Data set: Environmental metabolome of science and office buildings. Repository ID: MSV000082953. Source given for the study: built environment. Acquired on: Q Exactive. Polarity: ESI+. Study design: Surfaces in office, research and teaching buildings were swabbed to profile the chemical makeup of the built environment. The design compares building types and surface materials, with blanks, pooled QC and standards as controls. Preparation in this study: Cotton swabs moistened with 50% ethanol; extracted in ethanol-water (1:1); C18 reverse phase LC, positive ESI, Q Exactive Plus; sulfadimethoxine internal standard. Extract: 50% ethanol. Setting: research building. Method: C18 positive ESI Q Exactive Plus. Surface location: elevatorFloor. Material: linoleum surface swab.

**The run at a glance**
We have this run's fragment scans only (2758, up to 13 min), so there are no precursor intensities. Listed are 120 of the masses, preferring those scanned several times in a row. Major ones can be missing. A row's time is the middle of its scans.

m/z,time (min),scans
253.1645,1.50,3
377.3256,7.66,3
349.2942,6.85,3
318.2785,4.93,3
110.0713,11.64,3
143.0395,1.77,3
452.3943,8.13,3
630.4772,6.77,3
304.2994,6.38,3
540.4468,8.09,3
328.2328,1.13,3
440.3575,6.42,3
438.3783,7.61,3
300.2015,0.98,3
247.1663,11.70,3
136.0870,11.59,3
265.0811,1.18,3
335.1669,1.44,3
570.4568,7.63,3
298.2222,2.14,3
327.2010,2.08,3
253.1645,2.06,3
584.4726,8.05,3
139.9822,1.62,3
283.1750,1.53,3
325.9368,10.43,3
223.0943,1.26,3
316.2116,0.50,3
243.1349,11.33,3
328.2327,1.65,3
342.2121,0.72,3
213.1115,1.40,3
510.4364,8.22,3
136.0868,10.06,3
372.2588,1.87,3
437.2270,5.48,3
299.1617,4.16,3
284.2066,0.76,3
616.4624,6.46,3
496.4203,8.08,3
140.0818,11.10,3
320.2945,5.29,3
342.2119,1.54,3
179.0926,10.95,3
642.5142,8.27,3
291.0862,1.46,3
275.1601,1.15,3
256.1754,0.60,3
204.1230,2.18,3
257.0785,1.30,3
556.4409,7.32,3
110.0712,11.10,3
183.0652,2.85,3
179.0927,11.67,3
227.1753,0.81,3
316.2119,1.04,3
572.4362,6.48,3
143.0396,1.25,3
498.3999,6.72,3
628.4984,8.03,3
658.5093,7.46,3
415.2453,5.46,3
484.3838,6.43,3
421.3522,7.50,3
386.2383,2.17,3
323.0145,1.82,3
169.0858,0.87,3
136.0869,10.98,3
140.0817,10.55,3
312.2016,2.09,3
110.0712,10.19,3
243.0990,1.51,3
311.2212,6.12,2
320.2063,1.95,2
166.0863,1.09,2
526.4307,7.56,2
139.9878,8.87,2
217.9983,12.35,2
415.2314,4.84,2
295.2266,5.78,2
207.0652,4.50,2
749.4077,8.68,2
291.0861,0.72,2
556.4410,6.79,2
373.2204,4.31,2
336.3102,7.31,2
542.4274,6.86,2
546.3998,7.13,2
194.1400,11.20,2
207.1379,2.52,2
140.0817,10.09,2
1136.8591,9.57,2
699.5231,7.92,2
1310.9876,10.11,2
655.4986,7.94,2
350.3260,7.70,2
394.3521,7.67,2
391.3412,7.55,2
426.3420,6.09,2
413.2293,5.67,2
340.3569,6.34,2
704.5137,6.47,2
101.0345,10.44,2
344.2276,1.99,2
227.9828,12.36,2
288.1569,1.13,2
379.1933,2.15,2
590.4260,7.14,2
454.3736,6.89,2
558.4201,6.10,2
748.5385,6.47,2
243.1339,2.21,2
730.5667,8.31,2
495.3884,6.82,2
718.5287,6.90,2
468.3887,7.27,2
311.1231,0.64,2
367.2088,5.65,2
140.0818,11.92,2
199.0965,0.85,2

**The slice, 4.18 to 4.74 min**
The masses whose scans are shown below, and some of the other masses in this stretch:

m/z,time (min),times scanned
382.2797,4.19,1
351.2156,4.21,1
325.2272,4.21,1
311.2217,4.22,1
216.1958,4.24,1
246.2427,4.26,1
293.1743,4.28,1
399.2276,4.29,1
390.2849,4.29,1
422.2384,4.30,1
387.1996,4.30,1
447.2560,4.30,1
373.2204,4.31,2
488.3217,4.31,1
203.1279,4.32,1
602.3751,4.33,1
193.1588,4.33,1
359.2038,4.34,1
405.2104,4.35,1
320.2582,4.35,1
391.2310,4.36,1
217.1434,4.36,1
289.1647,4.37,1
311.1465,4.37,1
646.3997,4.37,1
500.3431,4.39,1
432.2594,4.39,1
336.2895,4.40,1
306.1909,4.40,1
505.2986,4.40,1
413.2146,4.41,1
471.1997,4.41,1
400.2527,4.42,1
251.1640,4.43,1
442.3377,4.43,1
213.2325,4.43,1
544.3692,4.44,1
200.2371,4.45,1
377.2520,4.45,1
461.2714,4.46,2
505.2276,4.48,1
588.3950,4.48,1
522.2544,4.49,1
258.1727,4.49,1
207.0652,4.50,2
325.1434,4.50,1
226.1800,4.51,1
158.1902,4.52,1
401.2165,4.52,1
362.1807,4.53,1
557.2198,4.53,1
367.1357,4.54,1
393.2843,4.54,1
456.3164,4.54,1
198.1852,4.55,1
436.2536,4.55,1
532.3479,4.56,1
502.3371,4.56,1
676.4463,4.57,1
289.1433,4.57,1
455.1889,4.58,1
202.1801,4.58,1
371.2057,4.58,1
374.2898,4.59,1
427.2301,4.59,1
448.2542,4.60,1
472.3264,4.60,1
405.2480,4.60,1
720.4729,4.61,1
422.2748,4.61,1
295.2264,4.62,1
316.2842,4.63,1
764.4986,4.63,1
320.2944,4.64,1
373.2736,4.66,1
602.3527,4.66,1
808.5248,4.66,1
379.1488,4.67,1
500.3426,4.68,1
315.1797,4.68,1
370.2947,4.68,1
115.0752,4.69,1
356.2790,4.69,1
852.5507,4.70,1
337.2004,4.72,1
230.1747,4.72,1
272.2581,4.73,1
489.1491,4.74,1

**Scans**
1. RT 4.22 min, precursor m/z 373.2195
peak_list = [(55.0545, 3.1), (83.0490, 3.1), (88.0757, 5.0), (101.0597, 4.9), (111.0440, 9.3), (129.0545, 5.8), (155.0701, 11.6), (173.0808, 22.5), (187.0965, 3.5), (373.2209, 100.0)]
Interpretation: Low-mass fragments fit 173.0808 C8H13O4+, 155.0701 C8H11O3+, 129.0545 C6H9O3+, 111.0440 C6H7O2+, 101.0597 C5H9O2+, 88.0757 C4H10NO+, 83.0490 C5H7O+, 55.0545 C4H7+.

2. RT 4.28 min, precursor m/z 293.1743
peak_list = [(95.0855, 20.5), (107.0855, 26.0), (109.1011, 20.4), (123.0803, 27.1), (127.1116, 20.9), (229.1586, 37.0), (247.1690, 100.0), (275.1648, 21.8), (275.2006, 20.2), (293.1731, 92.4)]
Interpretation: Tentative composition C17H25O4+. This scan alone may not settle the call. Estimated probability 0.86.
Peaks: 95.0855 C7H11+; 107.0855 C8H11+; 109.1011 C8H13+; 123.0803 C8H11O+; 127.1116 C8H15O+; 229.1586 C16H21O+ loss of CH2O2 + H2O; 247.1690 C16H23O2+ loss of CH2O2; 275.1648 C17H23O3+ loss of H2O; 293.1731 C17H25O4+ (precursor)

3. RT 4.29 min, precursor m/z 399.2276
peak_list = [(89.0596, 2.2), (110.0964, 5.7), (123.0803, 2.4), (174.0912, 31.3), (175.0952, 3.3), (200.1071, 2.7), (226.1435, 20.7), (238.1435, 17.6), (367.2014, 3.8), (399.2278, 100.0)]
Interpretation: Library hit: Mitragynine; C23H30N2O4; [M+H]+; CCC1CN2CCc3c([nH]c4cccc(OC)c34)C2CC1C(=COC)C(=O)OC. Belongs to Alkaloids and derivatives > Corynanthean-type alkaloids.
Peaks: 110.0964 C7H12N+; 174.0912 C11H12NO+; 200.1071 C13H14NO+; 226.1435 C12H20NO3+; 238.1435 C13H20NO3+; 367.2014 C22H27N2O3+ loss of CH4O; 399.2278 C23H31N2O4+ (precursor)

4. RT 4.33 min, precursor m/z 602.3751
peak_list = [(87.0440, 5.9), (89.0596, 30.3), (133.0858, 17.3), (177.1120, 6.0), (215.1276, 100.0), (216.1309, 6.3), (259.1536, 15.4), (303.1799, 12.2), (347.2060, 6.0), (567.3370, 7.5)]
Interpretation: Ion C27H56NO13+, likely [M+NH4]+ of C27H52O13; structure open. Estimated probability 0.98.
Peaks: 87.0440 C4H7O2+; 89.0596 C4H9O2+; 177.1120 C8H17O4+; 215.1276 C11H19O4+; 259.1536 C13H23O5+; 303.1799 C15H27O6+; 567.3370 C27H51O12+ loss of H2O + NH3
Chance of each structure for C27H52O13 [M+NH4]+: O=C(O)CCCCCCCC(=O)OCCOCCOCCOCCOCCOCCOCCOCCOCCO (in silico) (0.15); O=C(CCCCCCCC(=O)OCCOCCOCCOCCOCCO)OCCOCCOCCOCCO (in silico) (0.07); not listed (0.78)

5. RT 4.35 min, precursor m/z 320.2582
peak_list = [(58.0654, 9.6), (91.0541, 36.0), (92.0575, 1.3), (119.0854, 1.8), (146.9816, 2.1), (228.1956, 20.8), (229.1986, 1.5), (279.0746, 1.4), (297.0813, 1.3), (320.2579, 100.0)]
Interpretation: Ion C20H34NO2+, likely [M]+ of C20H34NO2; structure open. Estimated probability 0.93.
Peaks: 58.0654 C3H8N+; 91.0541 C7H7+; 119.0854 C9H11+; 228.1956 C13H26NO2+ loss of C7H8; 320.2579 C20H34NO2+ (precursor)
Chance of each structure for C20H34NO2 [M]+: C[N+](C)(CCCCCCCCCCC(=O)O)Cc1ccccc1 (in silico) (0.21); not listed (0.79)

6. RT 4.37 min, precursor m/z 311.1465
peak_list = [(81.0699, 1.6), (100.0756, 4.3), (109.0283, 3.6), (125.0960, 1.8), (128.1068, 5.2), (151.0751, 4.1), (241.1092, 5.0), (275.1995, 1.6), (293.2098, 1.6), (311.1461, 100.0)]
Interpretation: Composition C14H24NaO6+; not identified further. This ion alone may not settle the call. Estimated probability 0.97.
Peaks: 81.0699 C6H9+; 109.0283 C6H5O2+; 125.0960 C8H13O+; 151.0751 C9H11O2+; 311.1461 C14H24NaO6+ (precursor)

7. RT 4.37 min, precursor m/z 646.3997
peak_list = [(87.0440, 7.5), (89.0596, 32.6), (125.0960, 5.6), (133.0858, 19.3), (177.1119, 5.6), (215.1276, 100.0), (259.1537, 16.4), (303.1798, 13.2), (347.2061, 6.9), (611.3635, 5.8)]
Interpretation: Ion C29H60NO14+, likely [M+NH4]+ of C29H56O14; structure open. Estimated probability 0.98.
Peaks: 87.0440 C4H7O2+; 89.0596 C4H9O2+; 125.0960 C8H13O+; 177.1119 C8H17O4+; 215.1276 C11H19O4+; 259.1537 C13H23O5+; 303.1798 C15H27O6+; 347.2061 C17H31O7+; 611.3635 C29H55O13+ loss of H2O + NH3
Chance of each structure for C29H56O14 [M+NH4]+: O=C(O)CCCCCCCC(=O)OCCOCCOCCOCCOCCOCCOCCOCCOCCOCCO (in silico) (0.16); not listed (0.84)

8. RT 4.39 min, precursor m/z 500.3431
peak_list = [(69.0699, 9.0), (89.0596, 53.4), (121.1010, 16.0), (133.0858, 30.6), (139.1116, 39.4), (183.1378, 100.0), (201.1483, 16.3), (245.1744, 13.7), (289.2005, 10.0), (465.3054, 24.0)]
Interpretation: Ion C23H50NO10+, likely [M+NH4]+ of C23H46O10; structure open. Estimated probability 0.99.
Peaks: 69.0699 C5H9+; 89.0596 C4H9O2+; 121.1010 C9H13+; 139.1116 C9H15O+; 183.1378 C11H19O2+; 201.1483 C11H21O3+; 245.1744 C13H25O4+; 465.3054 C23H45O9+ loss of H2O + NH3

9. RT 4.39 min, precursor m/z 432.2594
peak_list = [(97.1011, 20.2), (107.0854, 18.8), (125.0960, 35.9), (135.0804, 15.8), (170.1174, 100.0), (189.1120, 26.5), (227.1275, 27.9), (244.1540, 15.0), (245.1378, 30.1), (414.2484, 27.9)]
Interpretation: Composition C21H38NO8+; not identified further. Estimated probability 0.93.
Peaks: 97.1011 C7H13+; 107.0854 C8H11+; 125.0960 C8H13O+; 135.0804 C9H11O+; 170.1174 C9H16NO2+; 189.1120 C9H17O4+; 227.1275 C12H19O4+; 244.1540 C12H22NO4+; 245.1378 C12H21O5+; 414.2484 C21H36NO7+ loss of H2O

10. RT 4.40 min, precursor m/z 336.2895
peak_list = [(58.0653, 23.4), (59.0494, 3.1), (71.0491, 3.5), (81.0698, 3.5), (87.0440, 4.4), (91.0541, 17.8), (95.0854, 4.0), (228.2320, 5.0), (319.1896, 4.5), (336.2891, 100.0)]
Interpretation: Ion C21H38NO2+, likely [M]+ of C21H38NO2; structure open. Estimated probability 0.77. Class: Benzene and substituted derivatives.
Peaks: 58.0653 C3H8N+; 59.0494 C3H7O+; 71.0491 C4H7O+; 81.0698 C6H9+; 87.0440 C4H7O2+; 91.0541 C7H7+; 95.0854 C7H11+; 228.2320 C14H30NO+; 336.2891 C21H38NO2+ (precursor)
Chance of each structure for C21H38NO2 [M]+: C[N+](C)(CCCCCCCCCCC(O)CO)Cc1ccccc1 (in silico) (0.12); C[N+](C)(Cc1ccccc1)CC(O)CCCCCCCCCCO (in silico) (0.03); not listed (0.85)

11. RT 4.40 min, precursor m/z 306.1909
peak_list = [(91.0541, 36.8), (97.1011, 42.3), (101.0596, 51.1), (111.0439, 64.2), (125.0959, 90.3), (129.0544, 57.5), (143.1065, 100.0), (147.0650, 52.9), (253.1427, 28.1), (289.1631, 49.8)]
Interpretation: Composition C14H28NO6+; not identified further. Estimated probability 1.00.
Peaks: 91.0541 C7H7+; 97.1011 C7H13+; 101.0596 C5H9O2+; 111.0439 C6H7O2+; 125.0959 C8H13O+; 129.0544 C6H9O3+; 143.1065 C8H15O2+; 147.0650 C6H11O4+; 253.1427 C14H21O4+ loss of 2 H2O + NH3

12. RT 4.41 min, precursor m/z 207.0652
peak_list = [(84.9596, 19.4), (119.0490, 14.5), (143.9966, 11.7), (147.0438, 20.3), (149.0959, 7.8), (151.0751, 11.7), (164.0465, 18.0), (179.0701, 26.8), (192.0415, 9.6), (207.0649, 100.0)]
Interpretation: Ion C11H11O4+, likely [M+H]+ of C11H10O4; structure open. Estimated probability 0.94.
Peaks: 119.0490 C8H7O+ loss of C3H4O3; 147.0438 C9H7O2+ loss of C2H4O2; 151.0751 C9H11O2+ loss of C2O2; 164.0465 C9H8O3+•; 179.0701 C10H11O3+ loss of CO; 192.0415 C10H8O4+•; 207.0649 C11H11O4+ (precursor)

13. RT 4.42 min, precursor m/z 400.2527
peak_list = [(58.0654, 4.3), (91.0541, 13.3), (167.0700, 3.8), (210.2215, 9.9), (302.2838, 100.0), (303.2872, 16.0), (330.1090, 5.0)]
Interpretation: Tentative formulas, best first: C21H38NO4S+ 0.12. Low-mass fragments fit 91.0541 C7H7+.

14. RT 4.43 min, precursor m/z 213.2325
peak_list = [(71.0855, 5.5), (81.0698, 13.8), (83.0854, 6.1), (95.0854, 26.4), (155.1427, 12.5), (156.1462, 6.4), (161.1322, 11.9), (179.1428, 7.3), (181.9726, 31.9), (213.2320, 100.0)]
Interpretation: Low-mass fragments fit 83.0854 C6H11+, 71.0855 C5H11+.

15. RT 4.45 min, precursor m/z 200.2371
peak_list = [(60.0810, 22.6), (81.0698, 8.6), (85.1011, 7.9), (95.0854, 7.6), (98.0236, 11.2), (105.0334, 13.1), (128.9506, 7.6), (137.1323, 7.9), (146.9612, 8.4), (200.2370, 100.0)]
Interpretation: Composition C13H30N+; not identified further.

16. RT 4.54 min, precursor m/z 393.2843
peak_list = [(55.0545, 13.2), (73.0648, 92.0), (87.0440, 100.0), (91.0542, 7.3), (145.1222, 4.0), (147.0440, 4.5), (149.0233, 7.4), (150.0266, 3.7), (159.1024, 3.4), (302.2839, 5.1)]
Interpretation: Tentative composition C20H41O7+. This ion alone may not settle the call. Estimated probability 0.69.
Peaks: 55.0545 C4H7+; 73.0648 C4H9O+; 87.0440 C4H7O2+; 91.0542 C7H7+; 145.1222 C8H17O2+; 147.0440 C9H7O2+

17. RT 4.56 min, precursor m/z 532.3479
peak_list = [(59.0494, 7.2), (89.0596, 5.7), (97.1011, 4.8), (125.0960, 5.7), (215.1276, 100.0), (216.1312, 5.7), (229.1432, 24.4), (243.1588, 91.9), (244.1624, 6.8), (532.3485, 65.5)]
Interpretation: Ion C27H50NO9+, likely [M+NH4]+ of C27H46O9; structure open. Estimated probability 0.83.
Peaks: 59.0494 C3H7O+; 89.0596 C4H9O2+; 97.1011 C7H13+; 125.0960 C8H13O+; 215.1276 C11H19O4+; 229.1432 C12H21O4+; 243.1588 C13H23O4+; 532.3485 C27H50NO9+ (precursor)

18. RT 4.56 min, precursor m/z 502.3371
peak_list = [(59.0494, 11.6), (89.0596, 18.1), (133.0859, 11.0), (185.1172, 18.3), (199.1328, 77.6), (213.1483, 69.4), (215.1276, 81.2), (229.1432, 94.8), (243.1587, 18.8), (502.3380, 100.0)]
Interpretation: Tentative composition C26H48NO8+. Estimated probability 0.59.
Peaks: 59.0494 C3H7O+; 89.0596 C4H9O2+; 185.1172 C10H17O3+; 199.1328 C11H19O3+; 213.1483 C12H21O3+; 215.1276 C11H19O4+; 229.1432 C12H21O4+; 243.1587 C13H23O4+; 502.3380 C26H48NO8+ (precursor)

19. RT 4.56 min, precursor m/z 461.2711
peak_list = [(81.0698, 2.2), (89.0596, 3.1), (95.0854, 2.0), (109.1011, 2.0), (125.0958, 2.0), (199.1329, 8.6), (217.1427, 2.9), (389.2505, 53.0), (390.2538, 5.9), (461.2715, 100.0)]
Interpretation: Ion C21H42NaO9+, likely [M+Na]+ of C21H42O9; structure open. This scan alone may not settle the call. Estimated probability 0.77.
Peaks: 81.0698 C6H9+; 89.0596 C4H9O2+; 199.1329 C11H19O3+; 217.1427 C11H21O4+; 389.2505 C18H38NaO7+ loss of C3H4O2; 461.2715 C21H42NaO9+ (precursor)
Chance of each structure for C21H42O9 [M+Na]+: CC(O)COC(C)COC(C)COC(C)COC(C)COC(C)COC(C)C(=O)O (in silico) (0.06); CC(O)COC(C)COC(C)COC(C)COC(C)COC(C)COCCC(=O)O (0.04); CC(=O)COC(C)COC(CO)COC(C)COC(C)COC(C)COC(C)CO (in silico) (0.04); not listed (0.86)

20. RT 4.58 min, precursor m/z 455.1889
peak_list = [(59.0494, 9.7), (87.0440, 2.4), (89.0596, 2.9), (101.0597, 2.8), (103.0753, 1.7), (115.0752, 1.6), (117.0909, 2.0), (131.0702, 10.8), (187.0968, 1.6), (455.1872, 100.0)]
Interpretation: [M+Na]+ of C20H32O10; best candidate, uncertain: 1,4,7,14,17,20-hexaoxacyclohexacosane-8,13,21,26-tetrone, O=C1CCCCC(=O)OCCOCCOC(=O)CCCCC(=O)OCCOCCO1. This ion alone may not settle the call. Estimated probability 0.54.
Peaks: 59.0494 C3H7O+; 87.0440 C4H7O2+; 89.0596 C4H9O2+; 101.0597 C5H9O2+; 103.0753 C5H11O2+; 115.0752 C6H11O2+; 117.0909 C6H13O2+; 131.0702 C6H11O3+; 187.0968 C9H15O4+; 455.1872 C20H32NaO10+ (precursor)

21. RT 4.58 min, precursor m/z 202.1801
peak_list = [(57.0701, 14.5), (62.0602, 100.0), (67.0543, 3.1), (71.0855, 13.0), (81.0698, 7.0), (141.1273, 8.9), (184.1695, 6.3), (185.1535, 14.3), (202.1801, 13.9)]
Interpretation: [M+H]+ of C11H23NO2; best candidate, uncertain: N-(2-hydroxyethyl)nonanamide, CCCCCCCCC(=O)NCCO. Estimated probability 0.68. Class: Organonitrogen compounds.
Peaks: 57.0701 C4H9+; 62.0602 C2H8NO+; 71.0855 C5H11+; 81.0698 C6H9+; 141.1273 C9H17O+ loss of C2H7NO; 184.1695 C11H22NO+ loss of H2O; 185.1535 C11H21O2+ loss of NH3; 202.1801 C11H24NO2+ (precursor)
Chance of each structure for C11H23NO2 [M+H]+: N-(2-hydroxyethyl)nonanamide, CCCCCCCCC(=O)NCCO (0.68); not listed (0.32)

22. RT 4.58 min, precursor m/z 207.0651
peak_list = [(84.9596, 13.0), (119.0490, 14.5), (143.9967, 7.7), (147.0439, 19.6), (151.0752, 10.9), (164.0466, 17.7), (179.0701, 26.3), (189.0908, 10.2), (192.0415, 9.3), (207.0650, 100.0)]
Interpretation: Composition C11H11O4+; not identified further. Estimated probability 1.00.
Peaks: 119.0490 C8H7O+ loss of C3H4O3; 147.0439 C9H7O2+ loss of C2H4O2; 151.0752 C9H11O2+ loss of C2O2; 164.0466 C9H8O3+•; 179.0701 C10H11O3+ loss of CO; 192.0415 C10H8O4+•; 207.0650 C11H11O4+ (precursor)

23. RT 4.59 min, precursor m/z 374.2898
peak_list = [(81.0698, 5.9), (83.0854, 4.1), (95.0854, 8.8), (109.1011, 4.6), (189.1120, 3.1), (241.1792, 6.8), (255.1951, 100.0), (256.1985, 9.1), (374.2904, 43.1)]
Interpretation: Tentative composition C20H40NO5+. This ion alone may not settle the call. Estimated probability 0.80.
Peaks: 81.0698 C6H9+; 83.0854 C6H11+; 95.0854 C7H11+; 109.1011 C8H13+; 241.1792 C14H25O3+; 255.1951 C15H27O3+; 374.2904 C20H40NO5+ (precursor)

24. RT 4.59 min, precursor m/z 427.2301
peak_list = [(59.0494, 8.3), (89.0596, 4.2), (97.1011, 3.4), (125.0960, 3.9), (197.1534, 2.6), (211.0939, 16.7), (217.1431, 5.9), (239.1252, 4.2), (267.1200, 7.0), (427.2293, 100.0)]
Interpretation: Tentative composition C20H36NaO8+.
Peaks: 59.0494 C3H7O+; 89.0596 C4H9O2+; 97.1011 C7H13+; 125.0960 C8H13O+; 197.1534 C12H21O2+; 211.0939 C9H16NaO4+; 217.1431 C11H21O4+; 239.1252 C11H20NaO4+; 267.1200 C12H20NaO5+; 427.2293 C20H36NaO8+ (precursor)

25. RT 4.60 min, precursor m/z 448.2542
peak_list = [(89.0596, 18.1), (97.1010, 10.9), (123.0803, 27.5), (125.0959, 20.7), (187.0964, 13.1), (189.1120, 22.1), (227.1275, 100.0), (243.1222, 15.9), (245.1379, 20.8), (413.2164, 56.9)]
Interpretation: Tentative composition C21H38NO9+.
Peaks: 89.0596 C4H9O2+; 97.1010 C7H13+; 123.0803 C8H11O+; 125.0959 C8H13O+; 187.0964 C9H15O4+; 189.1120 C9H17O4+; 227.1275 C12H19O4+; 243.1222 C12H19O5+; 245.1379 C12H21O5+; 413.2164 C21H33O8+ loss of H2O + NH3

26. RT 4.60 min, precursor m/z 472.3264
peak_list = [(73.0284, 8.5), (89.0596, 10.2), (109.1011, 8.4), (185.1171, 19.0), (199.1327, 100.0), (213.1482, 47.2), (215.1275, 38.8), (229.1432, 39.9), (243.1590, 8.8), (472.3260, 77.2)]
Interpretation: Tentative composition C25H46NO7+. Estimated probability 0.59.
Peaks: 73.0284 C3H5O2+; 109.1011 C8H13+; 185.1171 C10H17O3+; 199.1327 C11H19O3+; 213.1482 C12H21O3+; 215.1275 C11H19O4+; 229.1432 C12H21O4+; 243.1590 C13H23O4+; 472.3260 C25H46NO7+ (precursor)

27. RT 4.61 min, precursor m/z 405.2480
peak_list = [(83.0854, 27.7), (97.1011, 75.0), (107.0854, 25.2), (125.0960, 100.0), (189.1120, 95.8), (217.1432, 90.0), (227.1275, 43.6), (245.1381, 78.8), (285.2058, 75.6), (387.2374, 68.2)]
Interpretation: Tentative composition C20H37O8+.
Peaks: 83.0854 C6H11+; 97.1011 C7H13+; 107.0854 C8H11+; 125.0960 C8H13O+; 189.1120 C9H17O4+; 217.1432 C11H21O4+; 227.1275 C12H19O4+; 245.1381 C12H21O5+; 285.2058 C16H29O4+; 387.2374 C20H35O7+ loss of H2O

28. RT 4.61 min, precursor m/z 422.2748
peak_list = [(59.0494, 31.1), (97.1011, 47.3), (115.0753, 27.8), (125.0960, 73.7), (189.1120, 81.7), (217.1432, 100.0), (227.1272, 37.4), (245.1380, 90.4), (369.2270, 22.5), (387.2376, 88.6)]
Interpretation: Tentative composition C20H40NO8+.
Peaks: 59.0494 C3H7O+; 97.1011 C7H13+; 115.0753 C6H11O2+; 125.0960 C8H13O+; 189.1120 C9H17O4+; 217.1432 C11H21O4+; 227.1272 C12H19O4+; 245.1380 C12H21O5+; 369.2270 C20H33O6+ loss of 2 H2O + NH3; 387.2376 C20H35O7+ loss of H2O + NH3

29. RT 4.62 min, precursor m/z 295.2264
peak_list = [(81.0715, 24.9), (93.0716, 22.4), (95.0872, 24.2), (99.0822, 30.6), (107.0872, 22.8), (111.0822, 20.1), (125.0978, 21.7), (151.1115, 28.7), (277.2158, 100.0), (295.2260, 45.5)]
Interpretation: Composition C18H31O3+; not identified further. Some main peaks are unassigned, so the spectrum may be mixed.

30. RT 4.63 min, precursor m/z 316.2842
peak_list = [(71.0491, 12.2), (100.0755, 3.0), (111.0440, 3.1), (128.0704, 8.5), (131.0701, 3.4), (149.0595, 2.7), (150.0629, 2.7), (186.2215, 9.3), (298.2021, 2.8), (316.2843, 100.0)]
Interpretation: Tentative composition C18H38NO3+. This scan alone may not settle the call. Estimated probability 0.70.
Peaks: 71.0491 C4H7O+; 100.0755 C5H10NO+; 111.0440 C6H7O2+; 128.0704 C6H10NO2+; 131.0701 C6H11O3+; 186.2215 C12H28N+; 316.2843 C18H38NO3+ (precursor)

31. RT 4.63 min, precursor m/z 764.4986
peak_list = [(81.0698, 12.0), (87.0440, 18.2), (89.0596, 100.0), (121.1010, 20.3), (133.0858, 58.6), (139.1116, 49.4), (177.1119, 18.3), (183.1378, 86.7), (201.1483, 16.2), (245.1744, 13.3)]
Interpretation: Ion C35H74NO16+, likely [M+NH4]+ of C35H70O16; structure open. Estimated probability 0.79.
Peaks: 81.0698 C6H9+; 87.0440 C4H7O2+; 89.0596 C4H9O2+; 121.1010 C9H13+; 139.1116 C9H15O+; 177.1119 C8H17O4+; 183.1378 C11H19O2+; 201.1483 C11H21O3+; 245.1744 C13H25O4+

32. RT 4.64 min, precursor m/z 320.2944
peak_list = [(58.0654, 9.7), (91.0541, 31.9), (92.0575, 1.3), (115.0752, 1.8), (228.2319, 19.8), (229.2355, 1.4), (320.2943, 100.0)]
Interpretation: Ion C21H38NO+, likely [M]+ of C21H38NO; structure open. Estimated probability 0.95. Class: Benzene and substituted derivatives.
Peaks: 58.0654 C3H8N+; 91.0541 C7H7+; 228.2319 C14H30NO+ loss of C7H8; 320.2943 C21H38NO+ (precursor)

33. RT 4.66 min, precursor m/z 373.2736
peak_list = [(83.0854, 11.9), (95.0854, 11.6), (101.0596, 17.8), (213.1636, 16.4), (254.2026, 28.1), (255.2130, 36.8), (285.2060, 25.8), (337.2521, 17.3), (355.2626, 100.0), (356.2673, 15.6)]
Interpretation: Composition C24H37O3+; not identified further. Estimated probability 1.00. Class: Steroids and steroid derivatives.
Peaks: 83.0854 C6H11+; 95.0854 C7H11+; 101.0596 C5H9O2+; 213.1636 C16H21+; 254.2026 C19H26+•; 337.2521 C24H33O+ loss of 2 H2O; 355.2626 C24H35O2+ loss of H2O

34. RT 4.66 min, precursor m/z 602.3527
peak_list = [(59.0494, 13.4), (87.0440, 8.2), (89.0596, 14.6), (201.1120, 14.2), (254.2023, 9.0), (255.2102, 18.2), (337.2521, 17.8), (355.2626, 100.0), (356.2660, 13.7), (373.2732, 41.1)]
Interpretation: Ion C30H52NO11+, likely [M+NH4]+ of C30H48O11; structure open.

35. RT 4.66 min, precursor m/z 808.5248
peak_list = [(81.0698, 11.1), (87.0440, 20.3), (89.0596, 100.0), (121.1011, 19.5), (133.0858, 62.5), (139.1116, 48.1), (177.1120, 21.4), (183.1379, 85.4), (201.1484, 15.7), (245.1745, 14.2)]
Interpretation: Ion C37H78NO17+, likely [M+NH4]+ of C37H74O17; structure open. Estimated probability 0.78.
Peaks: 81.0698 C6H9+; 87.0440 C4H7O2+; 89.0596 C4H9O2+; 121.1011 C9H13+; 139.1116 C9H15O+; 177.1120 C8H17O4+; 183.1379 C11H19O2+; 201.1484 C11H21O3+; 245.1745 C13H25O4+

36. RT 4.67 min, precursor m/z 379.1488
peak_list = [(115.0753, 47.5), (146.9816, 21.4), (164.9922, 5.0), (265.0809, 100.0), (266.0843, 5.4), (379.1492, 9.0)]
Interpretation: Ion C14H29NaO8P+, likely [M+Na]+ of C14H29O8P; structure open. Estimated probability 0.77.
Peaks: 115.0753 C6H11O2+; 146.9816 C2H5NaO4P+; 164.9922 C2H7NaO5P+; 265.0809 C8H19NaO6P+; 379.1492 C14H29NaO8P+ (precursor)

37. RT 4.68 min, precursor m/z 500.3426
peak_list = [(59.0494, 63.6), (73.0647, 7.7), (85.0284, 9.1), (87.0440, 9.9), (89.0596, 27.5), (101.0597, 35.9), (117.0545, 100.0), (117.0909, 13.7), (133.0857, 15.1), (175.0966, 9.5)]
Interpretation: Tentative composition C23H50NO10+. This ion alone may not settle the call. Estimated probability 0.72.
Peaks: 59.0494 C3H7O+; 73.0647 C4H9O+; 85.0284 C4H5O2+; 87.0440 C4H7O2+; 89.0596 C4H9O2+; 101.0597 C5H9O2+; 117.0545 C5H9O3+; 117.0909 C6H13O2+; 175.0966 C8H15O4+

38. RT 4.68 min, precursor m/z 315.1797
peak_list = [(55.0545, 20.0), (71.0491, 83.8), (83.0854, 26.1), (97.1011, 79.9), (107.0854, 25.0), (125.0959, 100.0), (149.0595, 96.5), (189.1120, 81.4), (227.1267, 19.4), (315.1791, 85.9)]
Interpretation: Tentative composition C16H27O6+. Estimated probability 0.77.
Peaks: 55.0545 C4H7+; 71.0491 C4H7O+; 83.0854 C6H11+; 97.1011 C7H13+; 107.0854 C8H11+; 125.0959 C8H13O+; 149.0595 C9H9O2+; 189.1120 C9H17O4+; 227.1267 C12H19O4+ loss of C4H8O2; 315.1791 C16H27O6+ (precursor)

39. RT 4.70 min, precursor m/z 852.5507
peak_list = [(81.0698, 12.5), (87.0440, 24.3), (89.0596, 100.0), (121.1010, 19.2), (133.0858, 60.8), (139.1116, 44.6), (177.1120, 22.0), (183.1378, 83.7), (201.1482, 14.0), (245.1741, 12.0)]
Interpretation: Low-mass fragments fit 139.1116 C9H15O+, 121.1010 C9H13+, 89.0596 C4H9O2+, 87.0440 C4H7O2+, 81.0698 C6H9+. Possible markers: 89.0596 (polyethylene glycol unit).

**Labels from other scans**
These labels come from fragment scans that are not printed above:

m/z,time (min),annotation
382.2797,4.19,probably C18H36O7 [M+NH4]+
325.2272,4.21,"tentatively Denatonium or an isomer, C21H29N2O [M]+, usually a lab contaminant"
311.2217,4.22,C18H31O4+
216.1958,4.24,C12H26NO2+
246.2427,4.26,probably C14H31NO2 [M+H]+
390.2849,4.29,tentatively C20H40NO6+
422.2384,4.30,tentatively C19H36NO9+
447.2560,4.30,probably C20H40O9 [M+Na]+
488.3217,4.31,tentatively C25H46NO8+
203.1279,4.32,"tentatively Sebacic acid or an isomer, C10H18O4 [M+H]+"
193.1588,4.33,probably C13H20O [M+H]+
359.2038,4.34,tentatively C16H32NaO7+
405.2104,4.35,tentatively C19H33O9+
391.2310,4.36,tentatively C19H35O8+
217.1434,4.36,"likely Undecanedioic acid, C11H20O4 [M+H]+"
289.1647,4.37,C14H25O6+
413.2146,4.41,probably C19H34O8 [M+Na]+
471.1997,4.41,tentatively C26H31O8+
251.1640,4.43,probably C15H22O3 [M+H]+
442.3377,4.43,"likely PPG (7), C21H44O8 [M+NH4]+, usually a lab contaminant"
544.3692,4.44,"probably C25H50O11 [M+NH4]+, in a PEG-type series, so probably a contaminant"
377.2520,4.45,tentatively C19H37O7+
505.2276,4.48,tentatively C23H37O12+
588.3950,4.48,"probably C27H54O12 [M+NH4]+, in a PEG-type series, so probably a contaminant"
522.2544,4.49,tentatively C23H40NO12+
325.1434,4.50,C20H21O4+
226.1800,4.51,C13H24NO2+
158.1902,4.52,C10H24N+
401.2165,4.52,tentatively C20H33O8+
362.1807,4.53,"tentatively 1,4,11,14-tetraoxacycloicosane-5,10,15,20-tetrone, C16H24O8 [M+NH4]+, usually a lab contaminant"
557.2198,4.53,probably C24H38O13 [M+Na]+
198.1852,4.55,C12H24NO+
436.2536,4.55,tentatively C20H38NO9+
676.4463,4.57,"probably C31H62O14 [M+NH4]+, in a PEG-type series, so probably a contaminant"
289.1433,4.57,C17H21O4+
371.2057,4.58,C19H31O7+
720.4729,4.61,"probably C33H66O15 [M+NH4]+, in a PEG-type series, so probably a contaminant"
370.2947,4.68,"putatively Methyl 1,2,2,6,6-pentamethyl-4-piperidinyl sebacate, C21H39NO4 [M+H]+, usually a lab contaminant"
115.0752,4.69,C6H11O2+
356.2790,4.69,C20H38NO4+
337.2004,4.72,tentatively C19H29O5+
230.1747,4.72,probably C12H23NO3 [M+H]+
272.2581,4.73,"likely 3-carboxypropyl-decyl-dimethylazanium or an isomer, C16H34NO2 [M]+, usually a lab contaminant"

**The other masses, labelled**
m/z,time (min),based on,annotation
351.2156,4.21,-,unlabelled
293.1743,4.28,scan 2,tentatively C17H25O4+
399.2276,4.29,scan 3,"putatively Mitragynine, C23H30N2O4 [M+H]+"
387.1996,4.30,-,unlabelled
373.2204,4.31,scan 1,unlabelled
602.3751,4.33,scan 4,probably C27H52O13 [M+NH4]+
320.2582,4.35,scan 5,probably C20H34NO2 [M]+
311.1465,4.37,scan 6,probably C14H24NaO6+
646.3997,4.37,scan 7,probably C29H56O14 [M+NH4]+
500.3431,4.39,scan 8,"probably C23H46O10 [M+NH4]+, in a PEG-type series, so probably a contaminant"
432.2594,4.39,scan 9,C21H38NO8+
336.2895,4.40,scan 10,probably C21H38NO2 [M]+
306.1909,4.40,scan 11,C14H28NO6+
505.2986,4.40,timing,"probably [M+Na]+ of the molecule that gives 500.3431 (C23H46O10), in a PEG-type series, so probably a contaminant"
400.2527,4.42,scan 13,unlabelled
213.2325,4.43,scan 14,unlabelled
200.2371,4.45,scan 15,probably C13H30N+
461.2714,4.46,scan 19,probably C21H42O9 [M+Na]+
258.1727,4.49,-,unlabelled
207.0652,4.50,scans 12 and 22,probably C11H10O4 [M+H]+
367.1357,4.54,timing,"probably [M+Na]+ of the molecule that gives 362.1807 (C16H24O8), usually a lab contaminant"
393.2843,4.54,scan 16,tentatively C20H41O7+
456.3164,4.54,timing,probably [M+NH4]+ of the molecule that gives 461.2714 (C21H42O9)
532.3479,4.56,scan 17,probably C27H46O9 [M+NH4]+
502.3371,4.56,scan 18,tentatively C26H48NO8+
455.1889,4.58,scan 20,"tentatively 1,4,7,14,17,20-hexaoxacyclohexacosane-8,13,21,26-tetrone, C20H32O10 [M+Na]+, usually a lab contaminant"
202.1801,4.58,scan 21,"tentatively N-(2-hydroxyethyl)nonanamide, C11H23NO2 [M+H]+"
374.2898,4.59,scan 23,tentatively C20H40NO5+
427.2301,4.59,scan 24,tentatively C20H36NaO8+
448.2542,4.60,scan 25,tentatively C21H38NO9+
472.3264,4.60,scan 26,tentatively C25H46NO7+
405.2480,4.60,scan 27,tentatively C20H37O8+
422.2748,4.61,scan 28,tentatively C20H40NO8+
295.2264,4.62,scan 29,probably C18H31O3+ (the spectrum may be mixed)
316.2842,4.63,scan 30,tentatively C18H38NO3+
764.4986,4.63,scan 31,"probably C35H70O16 [M+NH4]+, in a PEG-type series, so probably a contaminant"
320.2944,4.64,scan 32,probably C21H38NO [M]+
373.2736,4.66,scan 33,C24H37O3+
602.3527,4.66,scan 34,probably C30H48O11 [M+NH4]+
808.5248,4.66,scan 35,probably C37H74O17 [M+NH4]+
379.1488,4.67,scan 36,probably C14H29O8P [M+Na]+
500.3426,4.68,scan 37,tentatively C23H50NO10+
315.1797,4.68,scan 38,tentatively C16H27O6+
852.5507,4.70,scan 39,unlabelled
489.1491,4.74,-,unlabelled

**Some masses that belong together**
- At 4.39 min, 2 masses probably come from one molecule, C23H46O10, in a PEG-type series, so probably a contaminant: 500.3431 [M+NH4]+ and 505.2986 [M+Na]+.
- At 4.46 min, 2 masses probably come from one molecule, C21H42O9: 461.2714 [M+Na]+ and 456.3164 [M+NH4]+.
- At 4.53 min, 2 masses probably come from one molecule, tentatively 1,4,11,14-tetraoxacycloicosane-5,10,15,20-tetrone (C16H24O8), usually a lab contaminant: 362.1807 [M+NH4]+ and 367.1357 [M+Na]+.